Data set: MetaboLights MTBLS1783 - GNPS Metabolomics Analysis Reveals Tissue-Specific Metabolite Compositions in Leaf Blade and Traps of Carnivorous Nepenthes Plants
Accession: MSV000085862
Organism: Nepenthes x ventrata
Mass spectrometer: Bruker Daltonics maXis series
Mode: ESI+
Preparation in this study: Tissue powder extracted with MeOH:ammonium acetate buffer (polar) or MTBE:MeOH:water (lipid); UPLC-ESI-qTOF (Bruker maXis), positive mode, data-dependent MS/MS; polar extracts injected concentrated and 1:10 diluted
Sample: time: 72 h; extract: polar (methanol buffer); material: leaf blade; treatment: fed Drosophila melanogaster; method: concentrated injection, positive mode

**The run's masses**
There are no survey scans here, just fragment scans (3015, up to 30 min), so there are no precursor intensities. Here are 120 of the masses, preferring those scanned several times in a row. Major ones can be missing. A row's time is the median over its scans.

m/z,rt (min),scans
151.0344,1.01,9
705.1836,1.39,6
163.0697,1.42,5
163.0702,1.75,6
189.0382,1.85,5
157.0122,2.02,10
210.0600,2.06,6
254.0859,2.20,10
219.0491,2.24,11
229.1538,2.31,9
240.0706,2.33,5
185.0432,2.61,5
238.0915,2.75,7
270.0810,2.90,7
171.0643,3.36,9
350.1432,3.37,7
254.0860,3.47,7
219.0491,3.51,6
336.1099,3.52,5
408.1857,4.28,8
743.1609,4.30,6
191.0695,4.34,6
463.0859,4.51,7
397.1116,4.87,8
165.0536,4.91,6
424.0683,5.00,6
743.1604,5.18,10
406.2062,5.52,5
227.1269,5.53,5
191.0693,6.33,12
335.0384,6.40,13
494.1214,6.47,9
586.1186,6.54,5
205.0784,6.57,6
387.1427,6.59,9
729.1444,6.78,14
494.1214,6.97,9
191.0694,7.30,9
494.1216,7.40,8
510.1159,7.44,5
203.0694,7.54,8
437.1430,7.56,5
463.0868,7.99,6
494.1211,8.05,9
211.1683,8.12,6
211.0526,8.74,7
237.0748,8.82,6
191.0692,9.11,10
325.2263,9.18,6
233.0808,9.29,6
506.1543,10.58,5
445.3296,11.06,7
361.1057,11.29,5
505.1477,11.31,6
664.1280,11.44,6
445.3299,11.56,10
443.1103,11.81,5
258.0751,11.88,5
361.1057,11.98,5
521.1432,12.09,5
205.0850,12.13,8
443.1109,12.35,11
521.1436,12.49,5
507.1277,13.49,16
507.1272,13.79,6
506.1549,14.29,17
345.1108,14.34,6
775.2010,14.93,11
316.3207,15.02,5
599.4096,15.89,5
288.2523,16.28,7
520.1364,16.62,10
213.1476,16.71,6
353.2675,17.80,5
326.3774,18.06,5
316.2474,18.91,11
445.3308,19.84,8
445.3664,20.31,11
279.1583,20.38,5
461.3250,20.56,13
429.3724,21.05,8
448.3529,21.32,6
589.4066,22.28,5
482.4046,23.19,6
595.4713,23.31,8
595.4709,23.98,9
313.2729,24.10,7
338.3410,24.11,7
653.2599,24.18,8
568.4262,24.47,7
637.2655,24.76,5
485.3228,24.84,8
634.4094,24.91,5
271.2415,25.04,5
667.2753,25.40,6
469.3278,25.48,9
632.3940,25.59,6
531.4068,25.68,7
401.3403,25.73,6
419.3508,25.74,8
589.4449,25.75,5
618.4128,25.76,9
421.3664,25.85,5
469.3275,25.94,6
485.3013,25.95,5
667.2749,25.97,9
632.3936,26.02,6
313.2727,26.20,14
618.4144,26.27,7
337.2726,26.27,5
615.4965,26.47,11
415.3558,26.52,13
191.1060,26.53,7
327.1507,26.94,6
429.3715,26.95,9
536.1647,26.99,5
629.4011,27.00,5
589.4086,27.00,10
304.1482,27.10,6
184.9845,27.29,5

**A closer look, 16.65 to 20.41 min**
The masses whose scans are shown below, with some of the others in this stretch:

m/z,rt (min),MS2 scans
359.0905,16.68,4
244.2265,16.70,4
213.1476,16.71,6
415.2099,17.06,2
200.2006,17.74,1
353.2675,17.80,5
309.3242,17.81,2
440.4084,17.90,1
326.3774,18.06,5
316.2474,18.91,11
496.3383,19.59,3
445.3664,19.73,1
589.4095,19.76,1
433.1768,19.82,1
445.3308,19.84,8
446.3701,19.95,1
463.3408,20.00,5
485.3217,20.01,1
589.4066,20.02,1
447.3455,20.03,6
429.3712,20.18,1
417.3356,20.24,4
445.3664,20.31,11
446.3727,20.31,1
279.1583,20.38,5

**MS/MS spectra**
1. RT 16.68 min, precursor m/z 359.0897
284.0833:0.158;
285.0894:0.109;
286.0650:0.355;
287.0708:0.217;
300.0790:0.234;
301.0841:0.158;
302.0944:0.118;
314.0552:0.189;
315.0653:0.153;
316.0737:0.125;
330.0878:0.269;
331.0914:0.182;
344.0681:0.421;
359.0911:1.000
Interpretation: Ion formula probably C22H15O5+. A better scan would help confirm this.

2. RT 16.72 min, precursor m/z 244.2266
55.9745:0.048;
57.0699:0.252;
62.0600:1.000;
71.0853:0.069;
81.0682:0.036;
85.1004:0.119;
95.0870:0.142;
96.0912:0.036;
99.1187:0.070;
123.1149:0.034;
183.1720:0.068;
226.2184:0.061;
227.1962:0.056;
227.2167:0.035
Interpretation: [M+H]+ of NAE 12:0, C14H29NO2 (rule-based lipid annotation). The spectrum gives chain length, not branching or attachment site.
Peak formulas, by exact mass: 57.0699: C4H9+ | 62.0600: C2H8NO+ | 71.0853: C5H11+ | 85.1004: C6H13+

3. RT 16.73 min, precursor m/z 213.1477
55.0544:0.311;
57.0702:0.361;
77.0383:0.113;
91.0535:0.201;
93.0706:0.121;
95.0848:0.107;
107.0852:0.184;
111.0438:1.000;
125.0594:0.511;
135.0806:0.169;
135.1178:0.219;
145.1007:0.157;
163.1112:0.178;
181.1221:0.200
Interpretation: Ion C12H21O3+, likely [M+H]+ of C12H20O3; structure open.
Peak formulas, by exact mass: 55.0544: C4H7+ | 57.0702: C4H9+ | 77.0383: C6H5+ | 91.0535: C7H7+ | 93.0706: C7H9+ | 95.0848: C7H11+ | 107.0852: C8H11+ | 111.0438: C6H7O2+ | 125.0594: C7H9O2+ (loss of C5H12O) | 135.0806: C9H11O+ | 145.1007: C11H13+ | 163.1112: C11H15O+ | 181.1221: C11H17O2+ (loss of CH4O)

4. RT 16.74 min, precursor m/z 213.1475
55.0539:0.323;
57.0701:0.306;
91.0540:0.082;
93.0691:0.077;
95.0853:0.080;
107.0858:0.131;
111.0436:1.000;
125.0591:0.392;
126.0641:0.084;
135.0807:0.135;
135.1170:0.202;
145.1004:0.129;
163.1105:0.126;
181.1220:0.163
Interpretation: Composition C12H21O3+; not identified further.
Peak formulas, by exact mass: 55.0539: C4H7+ | 57.0701: C4H9+ | 91.0540: C7H7+ | 93.0691: C7H9+ | 95.0853: C7H11+ | 107.0858: C8H11+ | 111.0436: C6H7O2+ | 125.0591: C7H9O2+ (loss of C5H12O) | 135.0807: C9H11O+ | 135.1170: C10H15+ (loss of C2H6O3) | 145.1004: C11H13+ | 163.1105: C11H15O+ | 181.1220: C11H17O2+ (loss of CH4O)

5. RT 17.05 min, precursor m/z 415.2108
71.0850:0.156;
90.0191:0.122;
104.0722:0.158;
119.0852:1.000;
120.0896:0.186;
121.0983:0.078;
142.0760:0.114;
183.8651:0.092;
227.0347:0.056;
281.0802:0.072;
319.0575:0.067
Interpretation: Composition C24H31O6+; not identified further. A better scan would help confirm this.
Ranked candidates: Schizandrin, COc1cc2c(c(OC)c1OC)-c1c(cc(OC)c(OC)c1OC)CC(C)(O)C(C)C2 as [M+H-H2O]+ 27% | CCc1ccc(C2OC3COC(c4ccc(CC)cc4)OC3C(C(O)CO)O2)cc1 as [M+H]+ 7% | Dimethyldibenzylidene sorbitol, Cc1ccc(C2OC3COC(c4ccc(C)c(C)c4)OC3C(C(O)CO)O2)cc1C as [M+H]+ 5% | none of these 61%
Peak formulas, by exact mass: 71.0850: C5H11+ | 119.0852: C9H11+

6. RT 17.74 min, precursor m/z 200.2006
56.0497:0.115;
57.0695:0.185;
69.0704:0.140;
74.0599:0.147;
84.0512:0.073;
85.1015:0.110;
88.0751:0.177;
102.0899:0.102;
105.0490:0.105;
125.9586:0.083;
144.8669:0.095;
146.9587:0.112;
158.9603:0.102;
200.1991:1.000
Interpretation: Ion C12H26NO+, likely [M+H]+ of C12H25NO; structure open.
Ranked candidates for C12H25NO [M+H]+: Dodecanamide, CCCCCCCCCCCC(N)=O 38% | none of these 62%
Peak formulas, by exact mass: 56.0497: C3H6N+ | 57.0695: C4H9+ | 69.0704: C5H9+ | 74.0599: C3H8NO+ | 85.1015: C6H13+ | 88.0751: C4H10NO+ | 200.1991: C12H26NO+ (precursor)

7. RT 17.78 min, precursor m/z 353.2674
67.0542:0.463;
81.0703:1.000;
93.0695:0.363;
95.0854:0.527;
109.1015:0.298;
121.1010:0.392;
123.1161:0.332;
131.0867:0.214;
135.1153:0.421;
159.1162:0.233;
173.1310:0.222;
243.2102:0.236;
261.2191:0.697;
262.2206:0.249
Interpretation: Lipid MG 18:3 (C21H36O4, [M+H]+); chains and positions are not fixed.
Peak formulas, by exact mass: 67.0542: C5H7+ | 81.0703: C6H9+ | 93.0695: C7H9+ | 95.0854: C7H11+ | 109.1015: C8H13+ | 121.1010: C9H13+ | 123.1161: C9H15+ | 159.1162: C12H15+ | 243.2102: C18H27+

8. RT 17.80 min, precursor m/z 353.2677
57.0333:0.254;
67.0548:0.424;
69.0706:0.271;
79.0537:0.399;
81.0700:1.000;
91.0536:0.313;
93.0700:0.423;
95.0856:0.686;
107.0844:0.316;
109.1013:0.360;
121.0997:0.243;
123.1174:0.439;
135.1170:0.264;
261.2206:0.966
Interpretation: Lipid MG 18:3 (C21H36O4, [M+H]+); chains and positions are not fixed.
Peak formulas, by exact mass: 57.0333: C3H5O+ | 67.0548: C5H7+ | 69.0706: C5H9+ | 79.0537: C6H7+ | 81.0700: C6H9+ | 91.0536: C7H7+ | 93.0700: C7H9+ | 95.0856: C7H11+ | 107.0844: C8H11+ | 109.1013: C8H13+ | 123.1174: C9H15+ | 135.1170: C10H15+ | 261.2206: C18H29O+ (loss of C3H8O3)

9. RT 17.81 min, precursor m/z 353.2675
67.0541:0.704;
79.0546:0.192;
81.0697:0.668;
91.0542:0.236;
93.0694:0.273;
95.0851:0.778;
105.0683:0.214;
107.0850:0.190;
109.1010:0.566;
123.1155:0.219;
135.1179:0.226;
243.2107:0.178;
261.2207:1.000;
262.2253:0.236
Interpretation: Lipid MG 18:3 (C21H36O4, [M+H]+); chains and positions are not fixed.
Peak formulas, by exact mass: 67.0541: C5H7+ | 79.0546: C6H7+ | 81.0697: C6H9+ | 91.0542: C7H7+ | 93.0694: C7H9+ | 95.0851: C7H11+ | 107.0850: C8H11+ | 109.1010: C8H13+ | 243.2107: C18H27+ | 261.2207: C18H29O+ (loss of C3H8O3)

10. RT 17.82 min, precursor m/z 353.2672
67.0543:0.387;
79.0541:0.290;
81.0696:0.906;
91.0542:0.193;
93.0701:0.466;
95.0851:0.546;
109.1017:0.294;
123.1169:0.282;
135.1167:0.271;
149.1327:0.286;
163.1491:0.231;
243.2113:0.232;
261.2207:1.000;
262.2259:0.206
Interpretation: Lipid MG 18:3 (C21H36O4, [M+H]+); chains and positions are not fixed.
Peak formulas, by exact mass: 67.0543: C5H7+ | 79.0541: C6H7+ | 81.0696: C6H9+ | 91.0542: C7H7+ | 93.0701: C7H9+ | 95.0851: C7H11+ | 109.1017: C8H13+ | 123.1169: C9H15+ | 135.1167: C10H15+ | 149.1327: C11H17+ | 261.2207: C18H29O+ (loss of C3H8O3)

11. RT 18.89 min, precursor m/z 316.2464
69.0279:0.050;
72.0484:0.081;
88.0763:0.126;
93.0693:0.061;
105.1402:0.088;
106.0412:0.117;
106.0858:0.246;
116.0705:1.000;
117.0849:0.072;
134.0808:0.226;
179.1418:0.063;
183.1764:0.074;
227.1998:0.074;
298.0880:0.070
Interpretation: Composition C17H34NO4+; not identified further.
Peak formulas, by exact mass: 88.0763: C4H10NO+ | 93.0693: C7H9+ | 106.0412: C7H6O+• | 106.0858: C4H12NO2+ | 116.0705: C5H10NO2+ | 134.0808: C5H12NO3+ | 227.1998: C14H27O2+ (loss of C3H7NO2)

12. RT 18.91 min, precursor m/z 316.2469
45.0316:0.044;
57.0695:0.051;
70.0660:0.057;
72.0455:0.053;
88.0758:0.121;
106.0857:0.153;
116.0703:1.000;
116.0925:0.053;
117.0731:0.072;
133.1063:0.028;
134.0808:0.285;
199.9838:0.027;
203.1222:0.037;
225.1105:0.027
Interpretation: Composition C17H34NO4+; not identified further. Class: Fatty Acyls.
Peak formulas, by exact mass: 57.0695: C4H9+ | 88.0758: C4H10NO+ | 106.0857: C4H12NO2+ | 116.0703: C5H10NO2+ | 134.0808: C5H12NO3+

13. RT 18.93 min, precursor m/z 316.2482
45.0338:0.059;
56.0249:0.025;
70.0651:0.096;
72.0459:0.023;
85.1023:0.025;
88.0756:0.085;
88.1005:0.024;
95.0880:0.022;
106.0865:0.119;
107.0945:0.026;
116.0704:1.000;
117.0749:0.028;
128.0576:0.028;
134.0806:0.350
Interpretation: Composition C17H34NO4+; not identified further.
Peak formulas, by exact mass: 45.0338: C2H5O+ | 70.0651: C4H8N+ | 88.0756: C4H10NO+ | 106.0865: C4H12NO2+ | 116.0704: C5H10NO2+ | 134.0806: C5H12NO3+

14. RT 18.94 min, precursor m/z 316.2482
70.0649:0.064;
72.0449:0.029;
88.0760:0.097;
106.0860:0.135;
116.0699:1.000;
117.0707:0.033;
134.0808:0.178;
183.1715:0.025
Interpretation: Composition C17H34NO4+; not identified further.
Peak formulas, by exact mass: 70.0649: C4H8N+ | 88.0760: C4H10NO+ | 106.0860: C4H12NO2+ | 116.0699: C5H10NO2+ | 134.0808: C5H12NO3+

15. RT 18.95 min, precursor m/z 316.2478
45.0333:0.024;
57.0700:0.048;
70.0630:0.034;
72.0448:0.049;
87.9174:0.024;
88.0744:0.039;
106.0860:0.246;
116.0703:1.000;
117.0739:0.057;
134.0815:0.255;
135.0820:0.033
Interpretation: Composition C17H34NO4+; not identified further.
Peak formulas, by exact mass: 57.0700: C4H9+ | 72.0448: C3H6NO+ | 106.0860: C4H12NO2+ | 116.0703: C5H10NO2+ | 134.0815: C5H12NO3+

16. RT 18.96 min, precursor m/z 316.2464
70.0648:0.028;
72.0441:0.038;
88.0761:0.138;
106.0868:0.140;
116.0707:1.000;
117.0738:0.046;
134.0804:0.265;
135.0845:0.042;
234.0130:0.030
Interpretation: Composition C17H34NO4+; not identified further.
Peak formulas, by exact mass: 88.0761: C4H10NO+ | 106.0868: C4H12NO2+ | 116.0707: C5H10NO2+ | 134.0804: C5H12NO3+

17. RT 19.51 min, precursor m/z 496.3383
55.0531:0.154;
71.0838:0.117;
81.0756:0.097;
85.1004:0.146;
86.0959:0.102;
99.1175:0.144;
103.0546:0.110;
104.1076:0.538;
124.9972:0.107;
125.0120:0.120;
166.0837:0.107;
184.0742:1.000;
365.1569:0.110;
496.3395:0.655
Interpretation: [M+H]+ of LPC 16:0, C24H50NO7P (rule-based lipid annotation). Branching and the place of the chain on the backbone are not determined.
Peak formulas, by exact mass: 85.1004: C6H13+ | 86.0959: C5H12N+ | 99.1175: C7H15+ | 103.0546: C8H7+ | 104.1076: C5H14NO+ | 496.3395: C24H51NO7P+ (precursor)

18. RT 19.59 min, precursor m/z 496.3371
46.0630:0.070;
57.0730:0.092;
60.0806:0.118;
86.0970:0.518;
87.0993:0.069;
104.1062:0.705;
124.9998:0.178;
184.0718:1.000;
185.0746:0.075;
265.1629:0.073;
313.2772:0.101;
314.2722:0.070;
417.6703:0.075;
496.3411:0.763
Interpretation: Level 3: LPC 16:0 | C24H50NO7P | [M+H]+. The spectrum gives chain length, not branching or attachment site.
Peak formulas, by exact mass: 60.0806: C3H10N+ | 86.0970: C5H12N+ | 104.1062: C5H14NO+ | 124.9998: C2H6O4P+ | 496.3411: C24H51NO7P+ (precursor)

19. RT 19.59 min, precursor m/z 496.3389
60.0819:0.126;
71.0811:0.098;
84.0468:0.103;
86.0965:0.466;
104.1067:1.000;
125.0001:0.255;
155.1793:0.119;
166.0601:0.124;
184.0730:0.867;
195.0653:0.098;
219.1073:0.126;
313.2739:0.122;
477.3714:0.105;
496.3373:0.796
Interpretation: lysophosphatidylcholine; LPC 16:0; C24H50NO7P; [M+H]+.
Peak formulas, by exact mass: 86.0965: C5H12N+ | 104.1067: C5H14NO+ | 125.0001: C2H6O4P+ | 155.1793: C11H23+ | 184.0730: C5H15NO4P+ | 195.0653: C10H11O4+ | 313.2739: C19H37O3+ | 496.3373: C24H51NO7P+ (precursor)

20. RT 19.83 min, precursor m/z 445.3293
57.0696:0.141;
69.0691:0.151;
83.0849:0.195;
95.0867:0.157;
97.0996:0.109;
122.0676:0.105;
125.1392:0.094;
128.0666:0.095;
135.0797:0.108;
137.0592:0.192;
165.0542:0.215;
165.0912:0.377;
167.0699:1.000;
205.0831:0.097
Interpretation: Composition C28H45O4+; not identified further.
Peak formulas, by exact mass: 57.0696: C4H9+ | 69.0691: C5H9+ | 83.0849: C6H11+ | 135.0797: C9H11O+ | 137.0592: C8H9O2+ | 165.0542: C9H9O3+ | 165.0912: C10H13O2+ | 167.0699: C9H11O3+

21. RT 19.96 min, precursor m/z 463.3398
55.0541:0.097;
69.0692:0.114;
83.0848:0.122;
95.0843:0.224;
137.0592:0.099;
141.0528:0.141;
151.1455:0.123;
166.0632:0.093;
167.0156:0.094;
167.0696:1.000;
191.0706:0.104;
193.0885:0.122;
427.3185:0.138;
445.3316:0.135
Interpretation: Composition C28H47O5+; not identified further.
Peak formulas, by exact mass: 55.0541: C4H7+ | 69.0692: C5H9+ | 83.0848: C6H11+ | 137.0592: C8H9O2+ | 167.0696: C9H11O3+ | 191.0706: C11H11O3+ | 427.3185: C28H43O3+ (loss of 2 H2O) | 445.3316: C28H45O4+ (loss of H2O)

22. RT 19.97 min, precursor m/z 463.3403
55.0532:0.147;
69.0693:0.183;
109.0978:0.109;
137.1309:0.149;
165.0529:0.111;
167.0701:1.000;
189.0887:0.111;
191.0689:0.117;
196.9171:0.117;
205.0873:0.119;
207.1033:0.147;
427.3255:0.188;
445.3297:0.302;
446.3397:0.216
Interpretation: Composition C28H47O5+; not identified further.
Peak formulas, by exact mass: 55.0532: C4H7+ | 69.0693: C5H9+ | 167.0701: C9H11O3+ | 191.0689: C11H11O3+ | 445.3297: C28H45O4+ (loss of H2O) | 446.3397: C28H46O4+•

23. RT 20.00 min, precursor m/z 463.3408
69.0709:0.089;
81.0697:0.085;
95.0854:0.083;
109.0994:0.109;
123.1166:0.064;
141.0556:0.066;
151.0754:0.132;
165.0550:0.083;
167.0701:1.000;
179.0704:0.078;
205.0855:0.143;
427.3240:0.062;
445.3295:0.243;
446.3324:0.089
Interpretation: Composition C28H47O5+; not identified further.
Peak formulas, by exact mass: 81.0697: C6H9+ | 95.0854: C7H11+ | 123.1166: C9H15+ | 151.0754: C9H11O2+ | 165.0550: C9H9O3+ | 167.0701: C9H11O3+ | 179.0704: C10H11O3+ | 205.0855: C12H13O3+ | 445.3295: C28H45O4+ (loss of H2O)

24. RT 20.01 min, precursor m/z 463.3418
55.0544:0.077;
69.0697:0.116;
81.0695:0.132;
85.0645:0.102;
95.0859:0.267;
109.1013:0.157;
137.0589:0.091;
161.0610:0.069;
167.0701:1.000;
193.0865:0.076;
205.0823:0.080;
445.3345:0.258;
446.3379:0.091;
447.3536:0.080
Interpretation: Composition C28H47O5+; not identified further.
Peak formulas, by exact mass: 55.0544: C4H7+ | 69.0697: C5H9+ | 81.0695: C6H9+ | 85.0645: C5H9O+ | 95.0859: C7H11+ | 109.1013: C8H13+ | 137.0589: C8H9O2+ | 167.0701: C9H11O3+

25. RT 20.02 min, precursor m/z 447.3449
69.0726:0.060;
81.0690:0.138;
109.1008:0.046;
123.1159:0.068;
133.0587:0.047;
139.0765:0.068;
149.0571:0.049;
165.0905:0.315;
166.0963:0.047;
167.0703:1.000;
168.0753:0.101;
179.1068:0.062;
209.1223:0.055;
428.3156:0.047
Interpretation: Composition C28H47O4+; not identified further.
Peak formulas, by exact mass: 81.0690: C6H9+ | 109.1008: C8H13+ | 123.1159: C9H15+ | 165.0905: C10H13O2+ | 167.0703: C9H11O3+ | 179.1068: C11H15O2+

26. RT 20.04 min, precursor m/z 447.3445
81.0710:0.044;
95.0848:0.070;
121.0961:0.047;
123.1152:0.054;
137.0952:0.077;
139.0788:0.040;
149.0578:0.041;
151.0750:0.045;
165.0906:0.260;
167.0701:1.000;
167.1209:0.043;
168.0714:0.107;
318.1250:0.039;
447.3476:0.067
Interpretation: Ion formula probably C28H47O4+.
Peak formulas, by exact mass: 95.0848: C7H11+ | 137.0952: C9H13O+ | 151.0750: C9H11O2+ | 165.0906: C10H13O2+ | 167.0701: C9H11O3+ | 447.3476: C28H47O4+ (precursor)

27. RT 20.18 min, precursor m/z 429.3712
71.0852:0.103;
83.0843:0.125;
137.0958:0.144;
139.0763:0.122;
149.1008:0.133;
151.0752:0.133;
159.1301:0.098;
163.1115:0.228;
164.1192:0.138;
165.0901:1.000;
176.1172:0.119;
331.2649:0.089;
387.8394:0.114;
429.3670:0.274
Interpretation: Composition C29H49O2+; not identified further.
Peak formulas, by exact mass: 71.0852: C5H11+ | 137.0958: C9H13O+ | 151.0752: C9H11O2+ | 163.1115: C11H15O+ | 164.1192: C11H16O+• | 165.0901: C10H13O2+ | 429.3670: C29H49O2+ (precursor)

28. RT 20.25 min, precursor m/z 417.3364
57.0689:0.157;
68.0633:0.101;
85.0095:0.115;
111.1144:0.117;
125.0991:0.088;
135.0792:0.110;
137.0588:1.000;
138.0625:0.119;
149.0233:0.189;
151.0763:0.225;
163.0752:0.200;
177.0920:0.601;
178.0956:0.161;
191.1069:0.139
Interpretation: Ion C27H45O3+, likely [M+H]+ of C27H44O3; structure open. A better scan would help confirm this.
Peak formulas, by exact mass: 57.0689: C4H9+ | 135.0792: C9H11O+ | 137.0588: C8H9O2+ | 149.0233: C8H5O3+ | 163.0752: C10H11O2+ | 191.1069: C12H15O2+

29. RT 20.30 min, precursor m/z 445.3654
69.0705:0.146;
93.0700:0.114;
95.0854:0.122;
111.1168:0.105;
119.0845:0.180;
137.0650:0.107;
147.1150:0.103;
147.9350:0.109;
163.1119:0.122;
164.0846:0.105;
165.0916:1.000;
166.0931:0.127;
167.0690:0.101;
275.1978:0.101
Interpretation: Composition C29H49O3+; not identified further.
Peak formulas, by exact mass: 69.0705: C5H9+ | 93.0700: C7H9+ | 95.0854: C7H11+ | 111.1168: C8H15+ | 119.0845: C9H11+ | 163.1119: C11H15O+ | 165.0916: C10H13O2+ | 167.0690: C9H11O3+

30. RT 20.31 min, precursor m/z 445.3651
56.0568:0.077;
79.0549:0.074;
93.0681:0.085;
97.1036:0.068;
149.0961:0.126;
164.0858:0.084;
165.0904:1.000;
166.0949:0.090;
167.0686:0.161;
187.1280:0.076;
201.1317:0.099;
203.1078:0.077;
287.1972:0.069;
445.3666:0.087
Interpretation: Composition C29H49O3+; not identified further. Class: Prenol lipids.
Peak formulas, by exact mass: 79.0549: C6H7+ | 149.0961: C10H13O+ | 165.0904: C10H13O2+ | 445.3666: C29H49O3+ (precursor)

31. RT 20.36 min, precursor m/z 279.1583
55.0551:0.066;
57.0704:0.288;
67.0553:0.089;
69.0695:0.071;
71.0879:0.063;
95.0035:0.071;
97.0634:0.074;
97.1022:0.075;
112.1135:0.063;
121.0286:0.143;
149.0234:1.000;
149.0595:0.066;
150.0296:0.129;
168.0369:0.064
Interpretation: Ion C16H23O4+, likely [M+H]+ of C16H22O4; structure open.
Ranked candidates for C16H22O4 [M+H]+: Octyl hydrogen phthalate, CCCCCCCCOC(=O)c1ccccc1C(=O)O 16% | Diisobutyl phthalate, CC(C)COC(=O)c1ccccc1C(=O)OCC(C)C 6% | Dibutyl phthalate, CCCCOC(=O)c1ccccc1C(=O)OCCCC 6% | 1-O-ethyl 2-O-hexyl benzene-1,2-dicarboxylate, CCCCCCOC(=O)c1ccccc1C(=O)OCC (in silico) 3% | none of these 69%
Peak formulas, by exact mass: 55.0551: C4H7+ | 57.0704: C4H9+ | 69.0695: C5H9+ | 121.0286: C7H5O2+ | 149.0234: C8H5O3+ | 149.0595: C9H9O2+

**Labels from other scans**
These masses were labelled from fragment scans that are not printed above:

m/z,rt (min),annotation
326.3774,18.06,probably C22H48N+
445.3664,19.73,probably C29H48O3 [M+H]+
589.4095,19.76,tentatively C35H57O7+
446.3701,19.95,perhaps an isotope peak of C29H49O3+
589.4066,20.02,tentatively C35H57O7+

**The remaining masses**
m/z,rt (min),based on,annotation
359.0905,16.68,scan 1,tentatively C22H15O5+
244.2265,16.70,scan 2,"NAE 12:0, C14H29NO2 [M+H]+"
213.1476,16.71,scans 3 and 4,probably C12H20O3 [M+H]+
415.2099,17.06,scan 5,probably C24H31O6+
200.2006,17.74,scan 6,probably C12H25NO [M+H]+
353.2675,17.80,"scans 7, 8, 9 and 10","MG 18:3, C21H36O4 [M+H]+"
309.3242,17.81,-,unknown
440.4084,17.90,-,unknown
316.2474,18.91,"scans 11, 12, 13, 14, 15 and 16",C17H34NO4+
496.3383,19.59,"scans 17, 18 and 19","LPC 16:0, C24H50NO7P [M+H]+"
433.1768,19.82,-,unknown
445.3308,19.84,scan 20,C28H45O4+
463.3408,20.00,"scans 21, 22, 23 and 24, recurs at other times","C28H47O5+ (perhaps background, or a peak's tail)"
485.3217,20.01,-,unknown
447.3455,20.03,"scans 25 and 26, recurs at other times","C28H47O4+ (perhaps background, or a peak's tail)"
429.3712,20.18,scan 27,C29H49O2+
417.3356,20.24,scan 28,probably C27H44O3 [M+H]+
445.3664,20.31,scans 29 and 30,C29H49O3+
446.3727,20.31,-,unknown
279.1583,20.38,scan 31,probably C16H22O4 [M+H]+